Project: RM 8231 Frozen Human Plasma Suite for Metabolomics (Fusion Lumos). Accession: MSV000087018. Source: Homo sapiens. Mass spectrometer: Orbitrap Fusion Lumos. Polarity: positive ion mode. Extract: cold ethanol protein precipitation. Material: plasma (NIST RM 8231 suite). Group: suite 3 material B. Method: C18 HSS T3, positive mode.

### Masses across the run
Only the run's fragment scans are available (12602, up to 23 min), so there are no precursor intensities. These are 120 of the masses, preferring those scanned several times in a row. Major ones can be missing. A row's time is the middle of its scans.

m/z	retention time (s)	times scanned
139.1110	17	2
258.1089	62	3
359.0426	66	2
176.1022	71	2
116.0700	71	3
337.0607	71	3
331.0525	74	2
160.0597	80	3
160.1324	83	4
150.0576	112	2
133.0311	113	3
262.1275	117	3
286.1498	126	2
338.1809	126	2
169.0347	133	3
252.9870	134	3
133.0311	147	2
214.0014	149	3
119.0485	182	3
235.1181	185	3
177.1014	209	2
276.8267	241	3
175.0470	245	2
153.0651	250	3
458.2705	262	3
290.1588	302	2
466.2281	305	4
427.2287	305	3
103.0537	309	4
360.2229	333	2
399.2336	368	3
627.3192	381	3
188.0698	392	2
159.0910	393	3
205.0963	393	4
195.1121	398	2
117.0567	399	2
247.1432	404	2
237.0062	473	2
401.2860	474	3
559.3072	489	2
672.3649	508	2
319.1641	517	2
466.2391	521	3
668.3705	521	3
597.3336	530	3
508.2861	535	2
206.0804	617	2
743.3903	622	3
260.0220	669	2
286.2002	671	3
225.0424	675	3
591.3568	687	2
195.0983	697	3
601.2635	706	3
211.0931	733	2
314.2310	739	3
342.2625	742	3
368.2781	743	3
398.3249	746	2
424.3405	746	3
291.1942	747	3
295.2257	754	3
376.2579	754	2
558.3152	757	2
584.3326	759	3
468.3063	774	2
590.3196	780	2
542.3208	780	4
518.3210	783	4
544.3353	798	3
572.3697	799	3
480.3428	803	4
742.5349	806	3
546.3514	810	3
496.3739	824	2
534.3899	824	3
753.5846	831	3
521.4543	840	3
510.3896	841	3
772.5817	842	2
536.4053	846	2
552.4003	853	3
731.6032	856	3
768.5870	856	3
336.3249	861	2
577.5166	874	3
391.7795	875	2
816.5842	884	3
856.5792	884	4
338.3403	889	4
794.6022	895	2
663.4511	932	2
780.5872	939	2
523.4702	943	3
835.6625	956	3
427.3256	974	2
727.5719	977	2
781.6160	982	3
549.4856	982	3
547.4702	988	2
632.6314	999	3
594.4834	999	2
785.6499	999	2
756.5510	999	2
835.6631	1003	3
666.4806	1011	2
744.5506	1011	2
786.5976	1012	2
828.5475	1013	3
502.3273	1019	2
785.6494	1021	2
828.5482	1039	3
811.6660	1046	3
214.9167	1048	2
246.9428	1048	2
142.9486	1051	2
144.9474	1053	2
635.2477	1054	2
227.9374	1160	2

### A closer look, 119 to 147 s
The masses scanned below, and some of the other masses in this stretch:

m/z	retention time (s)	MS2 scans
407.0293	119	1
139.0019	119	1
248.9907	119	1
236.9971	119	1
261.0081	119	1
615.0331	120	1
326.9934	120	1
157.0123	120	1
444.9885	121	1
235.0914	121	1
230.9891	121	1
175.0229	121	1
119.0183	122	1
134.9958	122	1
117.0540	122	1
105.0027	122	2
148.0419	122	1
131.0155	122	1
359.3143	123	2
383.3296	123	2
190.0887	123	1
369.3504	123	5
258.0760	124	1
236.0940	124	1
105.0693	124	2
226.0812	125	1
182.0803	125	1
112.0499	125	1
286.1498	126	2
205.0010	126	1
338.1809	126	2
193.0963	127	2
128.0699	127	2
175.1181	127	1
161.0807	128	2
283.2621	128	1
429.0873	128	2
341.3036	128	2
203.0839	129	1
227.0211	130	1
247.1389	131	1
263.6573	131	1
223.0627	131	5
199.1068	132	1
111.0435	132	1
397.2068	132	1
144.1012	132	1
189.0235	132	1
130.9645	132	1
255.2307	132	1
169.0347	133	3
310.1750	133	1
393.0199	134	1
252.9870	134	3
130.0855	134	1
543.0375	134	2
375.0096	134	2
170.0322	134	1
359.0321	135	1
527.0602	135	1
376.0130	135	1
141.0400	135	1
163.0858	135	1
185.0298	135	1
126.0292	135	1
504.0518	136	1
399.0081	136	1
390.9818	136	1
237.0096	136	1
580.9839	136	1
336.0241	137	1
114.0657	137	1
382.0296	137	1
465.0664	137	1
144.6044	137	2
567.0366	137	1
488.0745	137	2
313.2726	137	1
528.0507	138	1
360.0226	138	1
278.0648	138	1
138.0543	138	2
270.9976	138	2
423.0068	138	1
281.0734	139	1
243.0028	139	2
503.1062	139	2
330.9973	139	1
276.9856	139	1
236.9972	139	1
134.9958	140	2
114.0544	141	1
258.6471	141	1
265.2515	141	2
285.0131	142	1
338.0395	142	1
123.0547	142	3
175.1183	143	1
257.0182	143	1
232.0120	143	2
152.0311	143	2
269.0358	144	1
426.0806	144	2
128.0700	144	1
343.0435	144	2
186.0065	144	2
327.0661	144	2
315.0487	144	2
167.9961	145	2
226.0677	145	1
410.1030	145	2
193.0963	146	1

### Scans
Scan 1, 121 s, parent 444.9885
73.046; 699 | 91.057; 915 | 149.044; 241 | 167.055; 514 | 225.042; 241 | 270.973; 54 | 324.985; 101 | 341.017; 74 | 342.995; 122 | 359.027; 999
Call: Reads as siloxane background ion. Confidence 0.95.

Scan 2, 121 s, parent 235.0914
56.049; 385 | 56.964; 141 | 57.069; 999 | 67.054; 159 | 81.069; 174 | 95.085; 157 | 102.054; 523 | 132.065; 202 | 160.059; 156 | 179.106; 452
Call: Tentatively Ethylenediaminetriacetic acid, O=C(O)CNCCN(CC(=O)O)CC(=O)O (C8H14N2O6, [M+H]+). Confidence 0.58. Class: Carboxylic acids and derivatives.
Chance of each structure for C8H14N2O6 [M+H]+: 0.58 Ethylenediaminetriacetic acid, O=C(O)CNCCN(CC(=O)O)CC(=O)O; 0.04 CC(=NCCN(CC(=O)O)CC(=O)O)OO; 0.38 none of these
Peak assignments: 56.049 = C3H6N+; 57.069 = C4H9+; 67.054 = C5H7+; 81.069 = C6H9+; 95.085 = C7H11+; 102.054 = C4H8NO2+; 132.065 = C5H10NO3+; 160.059 = C6H10NO4+

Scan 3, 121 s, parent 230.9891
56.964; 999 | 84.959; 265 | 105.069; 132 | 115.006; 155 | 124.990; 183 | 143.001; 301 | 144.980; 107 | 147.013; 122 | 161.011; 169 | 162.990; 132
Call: Not annotated.

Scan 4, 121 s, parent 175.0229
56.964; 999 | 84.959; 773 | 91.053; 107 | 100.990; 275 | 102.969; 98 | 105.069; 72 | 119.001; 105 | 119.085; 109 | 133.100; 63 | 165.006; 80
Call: Composition C6H7O6+; not identified further. This ion alone may not settle the call. Much of the strong signal is not assigned to this ion.

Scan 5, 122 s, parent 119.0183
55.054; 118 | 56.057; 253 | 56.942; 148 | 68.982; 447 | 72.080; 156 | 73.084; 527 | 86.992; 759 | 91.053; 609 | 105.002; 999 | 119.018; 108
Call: Probably not a sample metabolite as such: magnesium adduct ion, MgC2H7O4+. Confidence 0.87.

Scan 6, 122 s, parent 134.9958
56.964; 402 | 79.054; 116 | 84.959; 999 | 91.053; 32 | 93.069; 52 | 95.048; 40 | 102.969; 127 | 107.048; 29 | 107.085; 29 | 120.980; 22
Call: Probably not a sample metabolite as such: calcium adduct ion, CaC2H7O4+. Confidence 0.78.

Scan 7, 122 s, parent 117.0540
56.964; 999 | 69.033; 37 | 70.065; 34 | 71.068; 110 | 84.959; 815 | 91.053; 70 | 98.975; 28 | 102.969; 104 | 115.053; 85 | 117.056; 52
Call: Tentative composition C5H9O3+. The call may need more than this one scan. Much of the strong signal is not assigned to this ion.

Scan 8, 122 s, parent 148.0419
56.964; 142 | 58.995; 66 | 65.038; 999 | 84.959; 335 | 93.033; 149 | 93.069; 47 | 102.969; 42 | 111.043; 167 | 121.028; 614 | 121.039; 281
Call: Tentative composition C5H10NO2S+. A better scan would help confirm this. Much of the strong signal is not assigned to this ion.

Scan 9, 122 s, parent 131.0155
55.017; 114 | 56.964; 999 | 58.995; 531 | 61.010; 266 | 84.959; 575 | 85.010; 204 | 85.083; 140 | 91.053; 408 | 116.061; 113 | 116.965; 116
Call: Tentative composition C5H7O2S+. Much of the strong signal is not assigned to this ion.

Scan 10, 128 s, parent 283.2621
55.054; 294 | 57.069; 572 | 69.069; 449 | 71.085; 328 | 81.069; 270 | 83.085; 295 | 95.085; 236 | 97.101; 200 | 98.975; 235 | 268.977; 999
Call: Composition C18H35O2+; not identified further. Confidence 1.00. Class: Fatty Acyls.
Peak assignments: 55.054 = C4H7+; 57.069 = C4H9+; 69.069 = C5H9+; 71.085 = C5H11+; 81.069 = C6H9+; 83.085 = C6H11+; 95.085 = C7H11+; 97.101 = C7H13+

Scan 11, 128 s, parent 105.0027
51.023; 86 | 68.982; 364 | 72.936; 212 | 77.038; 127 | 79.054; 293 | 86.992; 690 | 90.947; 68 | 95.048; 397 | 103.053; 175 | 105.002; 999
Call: Precursor loses H2O to 86.992, 2 H2O to 68.982.

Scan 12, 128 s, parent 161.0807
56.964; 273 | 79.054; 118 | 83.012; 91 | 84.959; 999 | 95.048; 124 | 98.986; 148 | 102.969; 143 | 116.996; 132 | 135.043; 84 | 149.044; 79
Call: By mass alone: 95.048 C6H7O+.

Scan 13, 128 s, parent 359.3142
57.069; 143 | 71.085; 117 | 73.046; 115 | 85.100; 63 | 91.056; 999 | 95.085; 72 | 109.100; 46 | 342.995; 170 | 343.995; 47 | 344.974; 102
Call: Composition C21H43O4+; not identified further. Much of the strong signal is not assigned to this ion.

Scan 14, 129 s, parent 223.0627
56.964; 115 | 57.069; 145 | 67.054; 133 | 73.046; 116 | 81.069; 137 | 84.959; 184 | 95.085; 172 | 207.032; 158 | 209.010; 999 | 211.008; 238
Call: By mass alone: 95.085 C7H11+, 81.069 C6H9+, 67.054 C5H7+, 57.069 C4H9+.

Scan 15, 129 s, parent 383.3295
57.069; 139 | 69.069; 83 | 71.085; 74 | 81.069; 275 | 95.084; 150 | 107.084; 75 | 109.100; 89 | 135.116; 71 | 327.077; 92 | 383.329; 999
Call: Tentatively 3,5-cholestadien-7-one, CC(C)CCCC(C)C1CCC2C3C(=O)C=C4C=CCCC4(C)C3CCC12C or a related isomer (C27H42O, [M+H]+). Confidence 0.51. Class: Steroids and steroid derivatives.
Chance of each structure for C27H42O [M+H]+: 0.41 3,5-cholestadien-7-one, CC(C)CCCC(C)C1CCC2C3C(=O)C=C4C=CCCC4(C)C3CCC12C; 0.20 CC(C)CCCC(C)C1CCC2C3=CC=C4CC(=O)CCC4(C)C3CCC21C; 0.06 CC(C)CCCC(C)C1CCC2C3=CC(=O)C4CC=CCC4(C)C3CCC21C; 0.33 none of these
Peak assignments: 57.069 = C4H9+; 69.069 = C5H9+; 71.085 = C5H11+; 81.069 = C6H9+; 95.084 = C7H11+; 107.084 = C8H11+; 109.100 = C8H13+; 135.116 = C10H15+; 383.329 = precursor

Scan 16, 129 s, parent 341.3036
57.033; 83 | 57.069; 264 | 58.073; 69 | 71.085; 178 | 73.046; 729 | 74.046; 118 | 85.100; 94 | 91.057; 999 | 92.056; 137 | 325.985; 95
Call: Composition C21H41O3+; not identified further. A better scan would help confirm this. Much of the strong signal is not assigned to this ion.

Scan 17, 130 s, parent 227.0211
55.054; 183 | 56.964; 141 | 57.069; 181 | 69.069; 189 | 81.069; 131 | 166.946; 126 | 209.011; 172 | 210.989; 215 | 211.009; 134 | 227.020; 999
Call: Precursor loses H2O to 209.011. By mass alone: 69.069 C5H9+, 57.069 C4H9+, 55.054 C4H7+.

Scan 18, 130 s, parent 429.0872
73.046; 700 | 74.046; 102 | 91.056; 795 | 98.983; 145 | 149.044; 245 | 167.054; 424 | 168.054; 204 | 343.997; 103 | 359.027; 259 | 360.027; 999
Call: Reads as siloxane background ion. A better scan would help confirm this. Confidence 0.93.

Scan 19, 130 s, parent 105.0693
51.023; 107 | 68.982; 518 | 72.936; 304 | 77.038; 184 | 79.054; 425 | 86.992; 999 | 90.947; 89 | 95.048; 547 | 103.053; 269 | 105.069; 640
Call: Tentative composition C8H9+.

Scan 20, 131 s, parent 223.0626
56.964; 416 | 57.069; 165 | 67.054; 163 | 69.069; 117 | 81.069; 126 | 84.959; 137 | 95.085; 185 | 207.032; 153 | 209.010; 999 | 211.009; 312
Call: By mass alone: 95.085 C7H11+, 81.069 C6H9+, 69.069 C5H9+, 67.054 C5H7+, 57.069 C4H9+.

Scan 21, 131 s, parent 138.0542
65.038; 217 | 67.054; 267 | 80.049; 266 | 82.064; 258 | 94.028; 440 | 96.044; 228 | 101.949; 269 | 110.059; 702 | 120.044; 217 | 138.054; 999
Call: Tentatively 1-(2-hydroxyethyl)pyrrole-2-carboxylic acid, O=C(O)c1cccn1CCO or a related isomer (C7H9NO3, [M+H-H2O]+). Confidence 0.51.
Chance of each structure: 0.27 1-(2-hydroxyethyl)pyrrole-2-carboxylic acid, O=C(O)c1cccn1CCO as [M+H-H2O]+; 0.03 4,5-dihydro-1H-pyrano[3,4-b]pyrrol-7-one, O=C1OCCc2cc[nH]c21 as [M+H]+; 0.70 none of these
Peak assignments: 65.038 = C5H5+; 67.054 = C5H7+; 80.049 = C5H6N+; 82.064 = C5H8N+; 94.028 = C5H4NO+; 96.044 = C5H6NO+; 110.059 = C6H8NO+; 120.044 = C7H6NO+; 138.054 = precursor

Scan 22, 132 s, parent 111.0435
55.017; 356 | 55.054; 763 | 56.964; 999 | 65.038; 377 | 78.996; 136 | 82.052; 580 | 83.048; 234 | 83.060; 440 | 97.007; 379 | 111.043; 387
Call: Likely formula C6H6O2 ([M+H]+, ion C6H7O2+).

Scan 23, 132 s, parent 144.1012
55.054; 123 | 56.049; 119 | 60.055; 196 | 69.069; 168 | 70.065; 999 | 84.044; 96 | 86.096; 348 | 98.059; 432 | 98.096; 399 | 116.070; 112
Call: Composition C7H14NO2+; not identified further. Confidence 0.99.
Peak assignments: 55.054 = C4H7+; 56.049 = C3H6N+; 69.069 = C5H9+; 70.065 = C4H8N+; 84.044 = C4H6NO+; 86.096 = C5H12N+; 98.059 = C5H8NO+; 98.096 = C6H12N+; 116.070 = C5H10NO2+

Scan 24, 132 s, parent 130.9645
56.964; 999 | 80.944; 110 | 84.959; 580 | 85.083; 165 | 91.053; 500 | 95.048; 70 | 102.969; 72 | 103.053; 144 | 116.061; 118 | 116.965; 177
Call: Reads as inorganic or metal-containing ion. A better scan would help confirm this. Confidence 0.72.

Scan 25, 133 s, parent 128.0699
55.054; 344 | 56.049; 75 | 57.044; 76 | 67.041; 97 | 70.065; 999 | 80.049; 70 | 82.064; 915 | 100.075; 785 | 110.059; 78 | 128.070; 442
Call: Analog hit: 4-Hydroxy-2,5-Dimethylfuran-3(2h)-One | CC1=C(O)C(=O)C(C)O1 | [M+H]+ | delta -0.9840 | +HN -O. That gives C6H9NO2 ([M+H]+). The formula is firmer than the structure.
Peak assignments: 55.054 = C4H7+; 56.049 = C3H6N+; 70.065 = C4H8N+; 82.064 = C5H8N+; 100.075 = C5H10NO+; 110.059 = C6H8NO+; 128.070 = precursor

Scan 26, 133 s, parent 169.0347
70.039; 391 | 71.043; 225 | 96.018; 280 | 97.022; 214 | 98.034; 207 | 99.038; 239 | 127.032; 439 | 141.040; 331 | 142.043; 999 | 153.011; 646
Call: Composition C5H5N4O3+; not identified further. Much of the strong signal is not assigned to this ion.

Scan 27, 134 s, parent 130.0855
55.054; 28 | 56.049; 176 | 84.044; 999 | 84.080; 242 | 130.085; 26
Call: Likely formula C6H11NO2 ([M+H]+, ion C6H12NO2+). Confidence 0.92.
Peak assignments: 56.049 = C3H6N+; 84.044 = C4H6NO+; 84.080 = C5H10N+; 130.085 = precursor

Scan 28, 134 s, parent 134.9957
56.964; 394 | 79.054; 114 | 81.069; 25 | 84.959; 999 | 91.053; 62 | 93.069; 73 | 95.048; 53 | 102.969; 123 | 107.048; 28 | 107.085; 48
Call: Probably not a sample metabolite as such: calcium adduct ion, CaC2H7O4+. Confidence 0.78.

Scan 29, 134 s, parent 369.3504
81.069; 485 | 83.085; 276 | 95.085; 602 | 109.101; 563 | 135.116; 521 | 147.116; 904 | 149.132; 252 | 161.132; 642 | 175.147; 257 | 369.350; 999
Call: Composition C27H45+; not identified further. Confidence 1.00. Class: Steroids and steroid derivatives.
Peak assignments: 81.069 = C6H9+; 83.085 = C6H11+; 95.085 = C7H11+; 109.101 = C8H13+; 135.116 = C10H15+; 147.116 = C11H15+; 149.132 = C11H17+; 161.132 = C12H17+; 175.147 = C13H19+; 369.350 = precursor

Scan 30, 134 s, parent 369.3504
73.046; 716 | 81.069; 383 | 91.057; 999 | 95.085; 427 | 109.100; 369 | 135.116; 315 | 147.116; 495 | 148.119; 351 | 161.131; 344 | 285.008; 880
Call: Tentative composition C27H45+. A better scan would help confirm this. Much of the strong signal is not assigned to this ion.

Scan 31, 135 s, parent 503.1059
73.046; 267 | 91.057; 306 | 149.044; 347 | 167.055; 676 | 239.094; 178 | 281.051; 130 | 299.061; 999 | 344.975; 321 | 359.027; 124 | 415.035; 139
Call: By mass alone: 167.055 C6H7N4O2+, 149.044 C6H5N4O+.

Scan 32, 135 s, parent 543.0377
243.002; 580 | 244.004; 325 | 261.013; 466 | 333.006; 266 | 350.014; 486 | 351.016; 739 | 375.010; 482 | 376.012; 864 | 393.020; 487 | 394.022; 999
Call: Candidate ion formulas, none certain: C16H19N2O17S+, score 0.08.

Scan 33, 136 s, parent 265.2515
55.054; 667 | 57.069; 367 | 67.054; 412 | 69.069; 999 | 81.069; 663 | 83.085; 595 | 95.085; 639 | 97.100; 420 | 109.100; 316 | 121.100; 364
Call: [M+H-H2O]+ of FA 18:1, C18H34O2; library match, given at the level the spectrum supports. Belongs to fatty acid.
Peak assignments: 55.054 = C4H7+; 57.069 = C4H9+; 67.054 = C5H7+; 69.069 = C5H9+; 81.069 = C6H9+; 83.085 = C6H11+; 95.085 = C7H11+; 97.100 = C7H13+; 109.100 = C8H13+; 121.100 = C9H13+

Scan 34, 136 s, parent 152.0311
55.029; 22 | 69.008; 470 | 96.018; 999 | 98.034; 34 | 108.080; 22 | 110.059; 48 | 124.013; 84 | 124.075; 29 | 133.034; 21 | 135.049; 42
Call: Composition C5H7NNaO3+; not identified further. This ion alone may not settle the call.

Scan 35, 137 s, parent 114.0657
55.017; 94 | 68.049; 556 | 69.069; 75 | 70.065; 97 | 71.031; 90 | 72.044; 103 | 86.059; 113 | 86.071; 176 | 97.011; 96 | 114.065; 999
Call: Likely formula C4H7N3O ([M+H]+, ion C4H8N3O+).

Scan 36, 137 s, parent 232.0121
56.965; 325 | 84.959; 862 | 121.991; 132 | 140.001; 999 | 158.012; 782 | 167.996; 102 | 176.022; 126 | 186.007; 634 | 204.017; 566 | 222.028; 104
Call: Probably not a sample metabolite as such: calcium adduct ion, CaC6H10NO6+. Confidence 0.95.

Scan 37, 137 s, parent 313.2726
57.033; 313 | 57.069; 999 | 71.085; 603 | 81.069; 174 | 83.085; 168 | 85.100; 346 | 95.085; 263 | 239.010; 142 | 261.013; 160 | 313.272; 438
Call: Composition C19H37O3+; not identified further. Confidence 1.00. Class: Glycerolipids.
Peak assignments: 57.033 = C3H5O+; 57.069 = C4H9+; 71.085 = C5H11+; 81.069 = C6H9+; 83.085 = C6H11+; 85.100 = C6H13+; 95.085 = C7H11+; 313.272 = precursor

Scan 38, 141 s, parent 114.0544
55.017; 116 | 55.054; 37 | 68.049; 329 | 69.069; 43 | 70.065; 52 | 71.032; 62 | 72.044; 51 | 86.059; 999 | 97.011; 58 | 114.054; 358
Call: Composition C5H8NO2+; not identified further. Confidence 1.00.
Peak assignments: 55.017 = C3H3O+; 68.049 = C4H6N+; 70.065 = C4H8N+; 72.044 = C3H6NO+; 86.059 = C4H8NO+; 114.054 = precursor

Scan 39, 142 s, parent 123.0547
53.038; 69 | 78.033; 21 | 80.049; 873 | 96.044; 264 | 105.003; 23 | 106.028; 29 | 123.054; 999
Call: [M+H]+, C6H6N2O, NC(=O)c1cccnc1, Nicotinamide [level 2] Regioisomers cannot be ruled out by MS2. Class: Pyridines and derivatives.
Peak assignments: 53.038 = C4H5+; 78.033 = C5H4N+; 80.049 = C5H6N+; 96.044 = C5H6NO+; 106.028 = C6H4NO+; 123.054 = precursor

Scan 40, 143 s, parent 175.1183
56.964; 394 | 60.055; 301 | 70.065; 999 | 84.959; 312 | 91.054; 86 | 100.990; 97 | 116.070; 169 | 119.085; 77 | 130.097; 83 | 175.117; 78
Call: Tentatively Arginine, NC(N)=NCCCC(N)C(=O)O (C6H14N4O2, [M+H]+). Confidence 0.59. Class: Carboxylic acids and derivatives.
Chance of each structure for C6H14N4O2 [M+H]+: 0.59 Arginine, NC(N)=NCCCC(N)C(=O)O; 0.41 none of these
Peak assignments: 70.065 = C4H8N+; 116.070 = C5H10NO2+; 130.097 = C5H12N3O+; 175.117 = precursor

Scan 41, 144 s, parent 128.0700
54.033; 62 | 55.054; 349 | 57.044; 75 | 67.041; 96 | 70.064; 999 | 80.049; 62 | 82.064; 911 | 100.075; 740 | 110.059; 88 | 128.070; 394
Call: Composition C6H10NO2+; not identified further. Confidence 0.99.
Peak assignments: 54.033 = C3H4N+; 55.054 = C4H7+; 70.064 = C4H8N+; 80.049 = C5H6N+; 82.064 = C5H8N+; 100.075 = C5H10NO+; 110.059 = C6H8NO+; 128.070 = precursor

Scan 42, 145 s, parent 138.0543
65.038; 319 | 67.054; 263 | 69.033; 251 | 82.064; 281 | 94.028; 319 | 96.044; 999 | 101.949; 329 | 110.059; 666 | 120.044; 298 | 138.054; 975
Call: Composition C7H8NO2+; not identified further. Confidence 0.99.
Peak assignments: 65.038 = C5H5+; 67.054 = C5H7+; 69.033 = C4H5O+; 82.064 = C5H8N+; 94.028 = C5H4NO+; 96.044 = C5H6NO+; 110.059 = C6H8NO+; 120.044 = C7H6NO+; 138.054 = precursor

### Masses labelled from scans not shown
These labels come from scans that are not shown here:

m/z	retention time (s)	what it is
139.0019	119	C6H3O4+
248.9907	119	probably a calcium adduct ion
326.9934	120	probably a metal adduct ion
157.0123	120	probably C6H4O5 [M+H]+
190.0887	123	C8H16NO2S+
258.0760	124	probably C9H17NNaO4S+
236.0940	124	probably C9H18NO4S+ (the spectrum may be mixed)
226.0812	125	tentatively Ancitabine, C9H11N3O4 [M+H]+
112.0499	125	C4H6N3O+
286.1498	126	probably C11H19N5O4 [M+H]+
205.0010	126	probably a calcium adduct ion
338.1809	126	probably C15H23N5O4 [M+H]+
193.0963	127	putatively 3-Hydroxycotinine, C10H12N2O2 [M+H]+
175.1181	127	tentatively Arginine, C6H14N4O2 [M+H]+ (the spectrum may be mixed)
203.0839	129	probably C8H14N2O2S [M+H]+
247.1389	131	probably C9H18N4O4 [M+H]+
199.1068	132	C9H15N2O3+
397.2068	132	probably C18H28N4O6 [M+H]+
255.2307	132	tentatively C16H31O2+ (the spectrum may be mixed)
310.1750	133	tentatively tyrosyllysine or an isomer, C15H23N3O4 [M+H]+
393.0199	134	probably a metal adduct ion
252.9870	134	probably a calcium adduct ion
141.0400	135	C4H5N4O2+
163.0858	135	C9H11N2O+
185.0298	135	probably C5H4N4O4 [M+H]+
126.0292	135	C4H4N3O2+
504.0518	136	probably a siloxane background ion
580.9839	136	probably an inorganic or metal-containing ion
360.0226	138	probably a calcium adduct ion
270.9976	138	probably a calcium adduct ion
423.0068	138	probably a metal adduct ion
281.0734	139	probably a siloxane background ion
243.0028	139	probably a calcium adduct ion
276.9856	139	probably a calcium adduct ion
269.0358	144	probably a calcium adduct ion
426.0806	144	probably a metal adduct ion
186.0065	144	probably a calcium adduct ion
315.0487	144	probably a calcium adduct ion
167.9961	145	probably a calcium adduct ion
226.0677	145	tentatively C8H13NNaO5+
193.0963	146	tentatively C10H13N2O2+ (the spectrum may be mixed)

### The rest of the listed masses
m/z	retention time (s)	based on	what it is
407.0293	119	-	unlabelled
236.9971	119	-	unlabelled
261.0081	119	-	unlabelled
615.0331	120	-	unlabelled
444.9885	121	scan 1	probably a siloxane background ion
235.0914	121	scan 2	tentatively Ethylenediaminetriacetic acid, C8H14N2O6 [M+H]+
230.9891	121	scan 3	unlabelled
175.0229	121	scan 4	probably C6H7O6+ (the spectrum may be mixed)
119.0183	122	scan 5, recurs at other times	probably a magnesium adduct ion (perhaps background, or a peak's tail)
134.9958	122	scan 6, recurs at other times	probably a calcium adduct ion (perhaps background, or a peak's tail)
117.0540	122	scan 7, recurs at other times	tentatively C5H9O3+ (the spectrum may be mixed) (perhaps background, or a peak's tail)
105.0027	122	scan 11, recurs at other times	unlabelled (perhaps background, or a peak's tail)
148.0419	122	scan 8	tentatively C5H10NO2S+ (the spectrum may be mixed)
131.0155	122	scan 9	tentatively C5H7O2S+ (the spectrum may be mixed)
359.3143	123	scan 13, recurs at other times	probably C21H43O4+ (the spectrum may be mixed) (perhaps background, or a peak's tail)
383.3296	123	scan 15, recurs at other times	tentatively 3,5-cholestadien-7-one or an isomer, C27H42O [M+H]+ (perhaps background, or a peak's tail)
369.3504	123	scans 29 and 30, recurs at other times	C27H45+ (perhaps background, or a peak's tail)
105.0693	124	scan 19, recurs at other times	tentatively C8H9+ (perhaps background, or a peak's tail)
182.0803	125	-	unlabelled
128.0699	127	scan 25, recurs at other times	probably C6H9NO2 [M+H]+ (perhaps background, or a peak's tail)
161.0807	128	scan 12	unlabelled
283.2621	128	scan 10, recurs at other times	C18H35O2+ (perhaps background, or a peak's tail)
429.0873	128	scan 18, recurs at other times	probably a siloxane background ion (perhaps background, or a peak's tail)
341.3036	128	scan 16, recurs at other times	probably C21H41O3+ (the spectrum may be mixed) (perhaps background, or a peak's tail)
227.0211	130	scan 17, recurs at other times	unlabelled (perhaps background, or a peak's tail)
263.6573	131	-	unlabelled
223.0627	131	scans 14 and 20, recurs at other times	unlabelled (perhaps background, or a peak's tail)
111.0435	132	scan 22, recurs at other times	probably C6H6O2 [M+H]+ (perhaps background, or a peak's tail)
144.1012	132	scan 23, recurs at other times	C7H14NO2+ (perhaps background, or a peak's tail)
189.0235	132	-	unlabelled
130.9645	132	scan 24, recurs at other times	probably an inorganic or metal-containing ion (perhaps background, or a peak's tail)
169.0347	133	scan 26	probably C5H5N4O3+ (the spectrum may be mixed)
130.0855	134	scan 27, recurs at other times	probably C6H11NO2 [M+H]+ (perhaps background, or a peak's tail)
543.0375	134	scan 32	unlabelled
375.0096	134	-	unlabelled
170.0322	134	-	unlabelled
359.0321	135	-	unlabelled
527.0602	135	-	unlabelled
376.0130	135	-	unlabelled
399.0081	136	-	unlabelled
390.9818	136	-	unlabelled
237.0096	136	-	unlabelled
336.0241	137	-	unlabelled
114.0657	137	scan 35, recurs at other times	probably C4H7N3O [M+H]+ (perhaps background, or a peak's tail)
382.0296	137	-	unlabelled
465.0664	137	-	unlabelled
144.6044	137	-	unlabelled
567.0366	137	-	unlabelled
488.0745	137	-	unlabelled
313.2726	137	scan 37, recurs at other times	C19H37O3+ (perhaps background, or a peak's tail)
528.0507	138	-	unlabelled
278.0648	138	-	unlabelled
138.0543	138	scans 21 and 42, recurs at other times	tentatively 1-(2-hydroxyethyl)pyrrole-2-carboxylic acid or an isomer, C7H9NO3 [M+H-H2O]+ (perhaps background, or a peak's tail)
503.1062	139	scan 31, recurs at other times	unlabelled (perhaps background, or a peak's tail)
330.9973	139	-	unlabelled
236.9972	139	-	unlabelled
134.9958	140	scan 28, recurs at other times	probably a calcium adduct ion (perhaps background, or a peak's tail)
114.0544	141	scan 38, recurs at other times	C5H8NO2+ (perhaps background, or a peak's tail)
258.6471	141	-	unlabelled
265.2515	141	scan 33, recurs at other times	putatively FA 18:1, C18H34O2 [M+H-H2O]+ (perhaps background, or a peak's tail)
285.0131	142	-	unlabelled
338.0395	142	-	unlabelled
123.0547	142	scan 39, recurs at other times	putatively Nicotinamide, C6H6N2O [M+H]+ (perhaps background, or a peak's tail)
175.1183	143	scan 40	tentatively Arginine, C6H14N4O2 [M+H]+
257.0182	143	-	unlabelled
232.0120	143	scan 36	probably a calcium adduct ion
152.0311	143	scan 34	probably C5H7NNaO3+
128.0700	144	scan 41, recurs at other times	C6H10NO2+ (perhaps background, or a peak's tail)
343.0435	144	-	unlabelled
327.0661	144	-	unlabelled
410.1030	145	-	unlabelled